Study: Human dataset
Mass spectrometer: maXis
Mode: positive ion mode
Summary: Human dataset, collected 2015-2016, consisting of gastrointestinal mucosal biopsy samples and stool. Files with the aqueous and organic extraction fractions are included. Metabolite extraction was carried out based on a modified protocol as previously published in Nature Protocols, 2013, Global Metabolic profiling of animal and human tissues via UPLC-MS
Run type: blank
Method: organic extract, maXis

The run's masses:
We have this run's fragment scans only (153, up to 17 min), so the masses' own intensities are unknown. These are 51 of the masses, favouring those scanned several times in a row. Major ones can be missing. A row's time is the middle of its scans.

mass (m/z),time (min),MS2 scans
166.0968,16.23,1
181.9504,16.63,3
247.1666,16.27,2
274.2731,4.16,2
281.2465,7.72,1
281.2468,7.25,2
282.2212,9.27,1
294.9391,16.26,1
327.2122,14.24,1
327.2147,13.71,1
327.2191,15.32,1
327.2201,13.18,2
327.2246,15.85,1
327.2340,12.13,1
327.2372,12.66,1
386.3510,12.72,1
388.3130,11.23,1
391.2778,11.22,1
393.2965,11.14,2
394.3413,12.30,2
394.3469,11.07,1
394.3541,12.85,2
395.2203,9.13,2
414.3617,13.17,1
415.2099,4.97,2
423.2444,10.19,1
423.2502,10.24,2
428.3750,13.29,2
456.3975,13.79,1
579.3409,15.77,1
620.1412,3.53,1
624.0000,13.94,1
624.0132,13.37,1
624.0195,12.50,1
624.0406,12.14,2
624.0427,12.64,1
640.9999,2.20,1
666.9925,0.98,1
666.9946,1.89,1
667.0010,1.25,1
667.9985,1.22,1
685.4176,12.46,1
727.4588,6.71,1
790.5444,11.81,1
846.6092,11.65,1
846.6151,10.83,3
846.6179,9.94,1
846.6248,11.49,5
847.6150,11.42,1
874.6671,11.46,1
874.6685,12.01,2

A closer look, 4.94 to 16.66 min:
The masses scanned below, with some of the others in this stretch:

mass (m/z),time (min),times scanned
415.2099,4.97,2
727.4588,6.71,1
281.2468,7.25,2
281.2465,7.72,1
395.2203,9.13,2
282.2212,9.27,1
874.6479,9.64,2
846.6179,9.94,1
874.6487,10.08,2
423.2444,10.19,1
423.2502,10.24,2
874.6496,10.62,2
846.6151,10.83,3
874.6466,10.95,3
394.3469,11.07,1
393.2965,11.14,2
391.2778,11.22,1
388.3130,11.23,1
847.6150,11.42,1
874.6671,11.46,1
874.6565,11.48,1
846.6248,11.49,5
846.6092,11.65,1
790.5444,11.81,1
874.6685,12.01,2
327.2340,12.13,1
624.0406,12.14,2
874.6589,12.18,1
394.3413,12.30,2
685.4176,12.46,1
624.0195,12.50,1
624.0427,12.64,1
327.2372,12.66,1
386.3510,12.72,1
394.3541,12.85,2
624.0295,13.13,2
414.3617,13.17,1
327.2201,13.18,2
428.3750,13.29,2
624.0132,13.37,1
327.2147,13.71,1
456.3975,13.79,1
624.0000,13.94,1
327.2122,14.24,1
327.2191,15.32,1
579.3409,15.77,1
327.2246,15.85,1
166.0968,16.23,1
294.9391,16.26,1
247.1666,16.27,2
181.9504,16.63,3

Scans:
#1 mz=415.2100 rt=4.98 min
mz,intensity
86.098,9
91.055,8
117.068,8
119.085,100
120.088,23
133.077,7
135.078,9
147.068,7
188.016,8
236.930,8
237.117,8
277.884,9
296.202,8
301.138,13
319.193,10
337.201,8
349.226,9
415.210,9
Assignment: The ion is C24H31O6+.
Peaks:
  91.055 C7H7+
  117.068 C9H9+
  119.085 C9H11+
  415.210 C24H31O6+ (precursor)

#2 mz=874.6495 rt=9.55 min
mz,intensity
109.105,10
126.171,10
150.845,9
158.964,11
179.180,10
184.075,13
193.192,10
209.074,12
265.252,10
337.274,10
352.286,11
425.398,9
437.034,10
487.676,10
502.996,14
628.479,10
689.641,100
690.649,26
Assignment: Level 3: PS 42:1 | C48H92NO10P | [M+H]+.
Peaks:
  179.180 C13H23+
  265.252 C18H33O+
  337.274 C21H37O3+
  352.286 C21H38NO3+
  425.398 C27H53O3+
  689.641 C45H85O4+ (loss of C3H8NO6P)
  690.649 C41H89NO4P+ (loss of C7H4O6)

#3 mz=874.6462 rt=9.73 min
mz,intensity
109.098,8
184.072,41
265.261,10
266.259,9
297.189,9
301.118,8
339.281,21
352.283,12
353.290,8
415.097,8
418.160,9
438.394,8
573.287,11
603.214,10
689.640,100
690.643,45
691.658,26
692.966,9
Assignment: Level 3: PS 42:1 | C48H92NO10P | [M+H]+.
Peaks:
  297.189 C13H29O7+
  301.118 C14H22O5P+
  352.283 C21H38NO3+
  438.394 C27H52NO3+
  691.658 C45H87O4+ (loss of C3H6NO6P)

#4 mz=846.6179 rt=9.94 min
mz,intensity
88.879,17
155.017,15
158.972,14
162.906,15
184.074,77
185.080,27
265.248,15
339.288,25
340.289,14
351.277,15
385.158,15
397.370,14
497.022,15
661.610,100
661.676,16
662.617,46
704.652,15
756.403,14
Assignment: Lipid: PS 40:1 (C46H88NO10P, [M+H]+).
Peaks:
  339.288 C21H39O3+
  661.610 C43H81O4+ (loss of C3H8NO6P)
  662.617 C39H85NO4P+ (loss of C7H4O6)
  704.652 C45H86NO4+ (loss of CH3O6P)

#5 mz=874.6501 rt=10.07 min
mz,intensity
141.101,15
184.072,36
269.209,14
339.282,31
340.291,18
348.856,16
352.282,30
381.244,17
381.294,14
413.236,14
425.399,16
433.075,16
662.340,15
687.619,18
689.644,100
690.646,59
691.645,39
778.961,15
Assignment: Level 3: PS 42:1 | C48H92NO10P | [M+H]+.
Peaks:
  269.209 C16H29O3+
  352.282 C21H38NO3+
  425.399 C27H53O3+
  689.644 C45H85O4+ (loss of C3H8NO6P)
  690.646 C41H89NO4P+ (loss of C7H4O6)

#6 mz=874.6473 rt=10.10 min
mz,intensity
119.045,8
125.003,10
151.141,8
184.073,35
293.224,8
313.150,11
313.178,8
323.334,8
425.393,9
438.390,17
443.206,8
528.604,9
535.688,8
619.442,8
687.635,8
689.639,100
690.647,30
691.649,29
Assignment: Lipid: PS 42:1 (C48H92NO10P, [M+H]+).
Peaks:
  438.390 C27H52NO3+
  690.647 C41H89NO4P+ (loss of C7H4O6)

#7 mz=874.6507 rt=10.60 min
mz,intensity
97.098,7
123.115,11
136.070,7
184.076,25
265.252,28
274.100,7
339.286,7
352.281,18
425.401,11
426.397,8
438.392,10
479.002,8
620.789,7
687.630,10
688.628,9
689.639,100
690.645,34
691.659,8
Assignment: Level 3: PS 42:1 | C48H92NO10P | [M+H]+.
Peaks:
  265.252 C18H33O+
  339.286 C21H39O3+
  352.281 C21H38NO3+
  438.392 C27H52NO3+
  687.630 C45H83O4+ (loss of C3H10NO6P)
  691.659 C45H87O4+ (loss of C3H6NO6P)

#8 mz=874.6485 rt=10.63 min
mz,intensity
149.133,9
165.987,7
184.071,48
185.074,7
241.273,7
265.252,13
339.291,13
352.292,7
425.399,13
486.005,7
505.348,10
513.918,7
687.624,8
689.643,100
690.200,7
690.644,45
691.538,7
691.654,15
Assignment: Level 3: PS 42:1 | C48H92NO10P | [M+H]+.
Peaks:
  149.133 C11H17+
  265.252 C18H33O+
  425.399 C27H53O3+
  689.643 C45H85O4+ (loss of C3H8NO6P)

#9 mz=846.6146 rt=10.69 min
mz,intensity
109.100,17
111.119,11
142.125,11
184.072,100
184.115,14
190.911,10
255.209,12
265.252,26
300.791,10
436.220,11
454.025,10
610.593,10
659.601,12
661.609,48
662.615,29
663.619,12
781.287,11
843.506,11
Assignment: Tentatively the lipid PS 40:1 (C46H88NO10P, [M+H]+).
Peaks:
  109.100 C8H13+
  184.072 C5H15NO4P+
  255.209 C19H27+
  265.252 C18H33O+
  610.593 C42H76NO+
  661.609 C43H81O4+ (loss of C3H8NO6P)
  662.615 C39H85NO4P+ (loss of C7H4O6)

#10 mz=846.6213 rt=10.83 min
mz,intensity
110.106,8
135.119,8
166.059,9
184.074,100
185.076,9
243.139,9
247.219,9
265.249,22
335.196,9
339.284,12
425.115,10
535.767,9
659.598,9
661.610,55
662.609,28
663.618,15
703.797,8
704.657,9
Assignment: C46H89NO10P+; most likely C46H88NO10P as [M+H]+. No structure assigned.
Peaks:
  243.139 C16H19O2+
  335.196 C16H32O5P+
  659.598 C43H79O4+ (loss of C3H10NO6P)
  661.610 C43H81O4+ (loss of C3H8NO6P)
  662.609 C42H80NO4+ (loss of C4H9O6P)
  704.657 C45H86NO4+ (loss of CH3O6P)

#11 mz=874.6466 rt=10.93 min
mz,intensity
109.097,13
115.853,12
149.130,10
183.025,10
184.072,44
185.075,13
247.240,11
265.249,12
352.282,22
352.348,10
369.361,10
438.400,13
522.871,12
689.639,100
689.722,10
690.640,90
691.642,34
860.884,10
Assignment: Lipid: PS 42:1 (C48H92NO10P, [M+H]+).
Peaks:
  247.240 C18H31+
  352.282 C21H38NO3+
  690.640 C44H84NO4+ (loss of C4H9O6P)

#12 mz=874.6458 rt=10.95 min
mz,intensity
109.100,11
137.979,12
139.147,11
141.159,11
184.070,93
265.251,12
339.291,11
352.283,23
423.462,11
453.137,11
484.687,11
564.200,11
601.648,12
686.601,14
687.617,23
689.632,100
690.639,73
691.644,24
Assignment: Likely the lipid PS 42:1 (C48H92NO10P, [M+H]+).
Peaks:
  109.100 C8H13+
  139.147 C10H19+
  265.251 C18H33O+
  352.283 C21H38NO3+
  686.601 C44H80NO4+
  690.639 C44H84NO4+ (loss of C4H9O6P)

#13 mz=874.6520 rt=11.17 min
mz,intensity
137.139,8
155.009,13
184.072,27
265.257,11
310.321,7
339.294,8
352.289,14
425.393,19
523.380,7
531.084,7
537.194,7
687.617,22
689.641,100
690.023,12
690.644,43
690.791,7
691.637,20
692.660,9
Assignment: Lipid: PS 42:1 (C48H92NO10P, [M+H]+). Only the total of carbons and double bonds is known.
Peaks:
  155.009 C3H8O5P+
  689.641 C45H85O4+ (loss of C3H8NO6P)
  691.637 C41H88O5P+ (loss of C7H5NO5)

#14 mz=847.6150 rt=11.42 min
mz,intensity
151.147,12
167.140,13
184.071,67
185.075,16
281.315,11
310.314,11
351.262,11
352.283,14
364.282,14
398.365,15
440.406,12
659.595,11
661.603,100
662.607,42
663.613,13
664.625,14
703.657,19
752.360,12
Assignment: Tentatively the lipid PS 40:1 (C46H88NO10P, [M+H]+). The selected precursor is its M+1 isotope peak.

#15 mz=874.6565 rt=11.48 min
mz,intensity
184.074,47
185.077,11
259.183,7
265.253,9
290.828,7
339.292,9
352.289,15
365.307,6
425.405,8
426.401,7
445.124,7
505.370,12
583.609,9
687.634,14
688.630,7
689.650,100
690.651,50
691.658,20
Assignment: C48H93NO10P+; most likely C48H92NO10P as [M+H]+. No structure assigned. Likely class: Glycerophospholipids.
Peaks:
  265.253 C18H33O+
  688.630 C41H87NO4P+ (loss of C7H6O6)
  689.650 C42H90O4P+ (loss of C6H3NO6)
  691.658 C45H87O4+ (loss of C3H6NO6P)

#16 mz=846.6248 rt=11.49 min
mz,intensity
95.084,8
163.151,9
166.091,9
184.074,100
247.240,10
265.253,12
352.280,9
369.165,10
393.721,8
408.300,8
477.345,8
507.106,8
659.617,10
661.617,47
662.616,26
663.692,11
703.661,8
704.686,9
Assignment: PS 40:1, C46H88NO10P, [M+H]+; phosphatidylserine by its class-specific fragments.
Peaks:
  95.084 C7H11+
  247.240 C18H31+
  265.253 C18H33O+
  659.617 C40H83O6+ (loss of C6H6NO4P)
  662.616 C39H85NO4P+ (loss of C7H4O6)

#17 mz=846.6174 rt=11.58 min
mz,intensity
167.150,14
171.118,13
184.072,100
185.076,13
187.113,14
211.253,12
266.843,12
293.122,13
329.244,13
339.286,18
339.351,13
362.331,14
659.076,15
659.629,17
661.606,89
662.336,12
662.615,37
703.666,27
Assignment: phosphatidylserine; PS 40:1; C46H88NO10P; [M+H]+.
Peaks:
  171.118 C13H15+
  187.113 C13H15O+
  329.244 C22H33O2+
  339.286 C21H39O3+
  662.615 C39H85NO4P+ (loss of C7H4O6)

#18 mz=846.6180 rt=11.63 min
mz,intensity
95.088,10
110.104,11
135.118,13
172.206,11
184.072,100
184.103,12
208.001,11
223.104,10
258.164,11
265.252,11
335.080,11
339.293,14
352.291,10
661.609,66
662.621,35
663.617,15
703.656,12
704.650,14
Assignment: Fragments are those of a phosphatidylserine. Mass fits PS 40:1, C46H88NO10P, as [M+H]+.
Peaks:
  172.206 C11H26N+
  265.252 C18H33O+
  661.609 C43H81O4+ (loss of C3H8NO6P)
  662.621 C39H85NO4P+ (loss of C7H4O6)

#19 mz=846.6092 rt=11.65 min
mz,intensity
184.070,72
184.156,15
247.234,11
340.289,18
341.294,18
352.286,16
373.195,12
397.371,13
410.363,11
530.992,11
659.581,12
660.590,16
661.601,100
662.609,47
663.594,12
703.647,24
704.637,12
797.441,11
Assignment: Formula: undetermined. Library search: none.

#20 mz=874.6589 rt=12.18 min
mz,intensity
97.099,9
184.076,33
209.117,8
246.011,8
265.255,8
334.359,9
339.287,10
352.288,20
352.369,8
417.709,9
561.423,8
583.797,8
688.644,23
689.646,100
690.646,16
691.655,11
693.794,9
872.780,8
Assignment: Tentative composition C48H93NO10P+. A better scan would help confirm this.
Peaks:
  184.076 C12H10NO+
  209.117 C12H17O3+
  339.287 C21H39O3+
  561.423 C31H62O6P+
  689.646 C45H85O4+ (loss of C3H8NO6P)
  690.646 C41H89NO4P+ (loss of C7H4O6)

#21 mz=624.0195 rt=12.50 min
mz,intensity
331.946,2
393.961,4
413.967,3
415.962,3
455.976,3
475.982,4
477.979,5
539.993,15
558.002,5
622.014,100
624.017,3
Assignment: Likely inorganic or metal-containing ion.

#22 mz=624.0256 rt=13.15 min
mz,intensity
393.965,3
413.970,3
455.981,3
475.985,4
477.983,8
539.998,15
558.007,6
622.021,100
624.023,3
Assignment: Likely inorganic or metal-containing ion. A better scan would help confirm this.

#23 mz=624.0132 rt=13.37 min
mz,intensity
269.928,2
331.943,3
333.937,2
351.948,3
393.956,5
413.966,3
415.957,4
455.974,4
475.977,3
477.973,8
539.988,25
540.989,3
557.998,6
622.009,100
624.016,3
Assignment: Likely inorganic or metal-containing ion.

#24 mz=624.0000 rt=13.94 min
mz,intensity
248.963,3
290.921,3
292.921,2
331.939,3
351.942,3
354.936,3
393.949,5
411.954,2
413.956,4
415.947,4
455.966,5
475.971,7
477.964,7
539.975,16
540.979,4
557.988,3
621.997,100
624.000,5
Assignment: Likely inorganic or metal-containing ion.

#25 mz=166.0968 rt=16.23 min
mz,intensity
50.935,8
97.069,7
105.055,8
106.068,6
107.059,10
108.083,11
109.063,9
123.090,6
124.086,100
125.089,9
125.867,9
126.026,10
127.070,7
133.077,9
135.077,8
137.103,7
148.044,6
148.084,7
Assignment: C8H12N3O+; most likely C8H11N3O as [M+H]+. No structure assigned. A better scan would help confirm this.
Peaks:
  107.059 C6H7N2+ (loss of C2H5NO)
  124.086 C6H10N3+ (loss of C2H2O)
Structure candidates for C8H11N3O [M+H]+, most likely first:
  0.15 N-(4,6-dimethylpyrimidin-2-yl)acetamide, CC(=O)Nc1nc(C)cc(C)n1
  0.85 something else

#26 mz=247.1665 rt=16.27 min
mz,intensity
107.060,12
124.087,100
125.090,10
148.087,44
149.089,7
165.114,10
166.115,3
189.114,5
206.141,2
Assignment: Tentative composition C12H19N6+.
Peaks:
  107.060 C6H7N2+ (loss of C6H12N4)
  124.087 C6H10N3+ (loss of C6H9N3)
  148.087 C8H10N3+ (loss of C4H9N3)
  165.114 C8H13N4+ (loss of C4H6N2)
  189.114 C10H13N4+ (loss of C2H6N2)

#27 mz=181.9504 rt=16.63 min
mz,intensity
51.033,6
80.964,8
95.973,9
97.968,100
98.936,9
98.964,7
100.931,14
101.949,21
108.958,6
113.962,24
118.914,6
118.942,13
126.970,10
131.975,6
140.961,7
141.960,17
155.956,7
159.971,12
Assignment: Likely inorganic or metal-containing ion.

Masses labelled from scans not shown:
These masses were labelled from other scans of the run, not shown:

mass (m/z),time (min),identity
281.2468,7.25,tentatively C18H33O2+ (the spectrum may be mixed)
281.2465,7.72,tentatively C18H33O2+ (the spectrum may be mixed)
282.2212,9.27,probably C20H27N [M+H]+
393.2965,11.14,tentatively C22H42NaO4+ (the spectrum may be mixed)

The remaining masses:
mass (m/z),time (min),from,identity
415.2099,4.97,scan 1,C24H31O6+
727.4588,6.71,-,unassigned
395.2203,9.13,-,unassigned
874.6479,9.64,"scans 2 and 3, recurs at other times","PS 42:1, C48H92NO10P [M+H]+ (perhaps background, or a peak's tail)"
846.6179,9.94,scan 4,"PS 40:1, C46H88NO10P [M+H]+"
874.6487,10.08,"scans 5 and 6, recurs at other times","PS 42:1, C48H92NO10P [M+H]+ (perhaps background, or a peak's tail)"
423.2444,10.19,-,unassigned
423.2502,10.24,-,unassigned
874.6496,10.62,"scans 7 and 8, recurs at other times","PS 42:1, C48H92NO10P [M+H]+ (perhaps background, or a peak's tail)"
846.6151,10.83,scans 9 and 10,"tentatively PS 40:1, C46H88NO10P [M+H]+"
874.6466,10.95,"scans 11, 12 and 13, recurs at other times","PS 42:1, C48H92NO10P [M+H]+ (perhaps background, or a peak's tail)"
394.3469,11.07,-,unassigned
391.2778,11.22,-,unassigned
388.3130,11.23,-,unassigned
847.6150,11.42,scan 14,perhaps an isotope peak of C46H89NO10P+
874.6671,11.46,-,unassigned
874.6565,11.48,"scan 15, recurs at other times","probably C48H92NO10P [M+H]+ (perhaps background, or a peak's tail)"
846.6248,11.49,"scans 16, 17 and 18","PS 40:1, C46H88NO10P [M+H]+"
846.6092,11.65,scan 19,unassigned
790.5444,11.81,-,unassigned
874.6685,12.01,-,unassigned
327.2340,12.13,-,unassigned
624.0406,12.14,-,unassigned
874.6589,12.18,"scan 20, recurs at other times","tentatively C48H93NO10P+ (perhaps background, or a peak's tail)"
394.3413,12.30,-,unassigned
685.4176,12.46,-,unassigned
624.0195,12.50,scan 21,probably an inorganic or metal-containing ion
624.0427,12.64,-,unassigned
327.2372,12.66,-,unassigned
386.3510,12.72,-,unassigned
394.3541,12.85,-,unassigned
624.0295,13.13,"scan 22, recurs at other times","probably an inorganic or metal-containing ion (perhaps background, or a peak's tail)"
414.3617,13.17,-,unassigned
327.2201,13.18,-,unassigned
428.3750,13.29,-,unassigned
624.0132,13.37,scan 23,probably an inorganic or metal-containing ion
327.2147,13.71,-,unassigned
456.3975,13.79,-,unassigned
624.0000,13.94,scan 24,probably an inorganic or metal-containing ion
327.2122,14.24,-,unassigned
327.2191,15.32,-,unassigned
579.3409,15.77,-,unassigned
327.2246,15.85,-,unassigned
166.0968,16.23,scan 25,probably C8H11N3O [M+H]+
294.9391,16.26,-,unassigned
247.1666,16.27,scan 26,tentatively C12H19N6+
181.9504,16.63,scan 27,probably an inorganic or metal-containing ion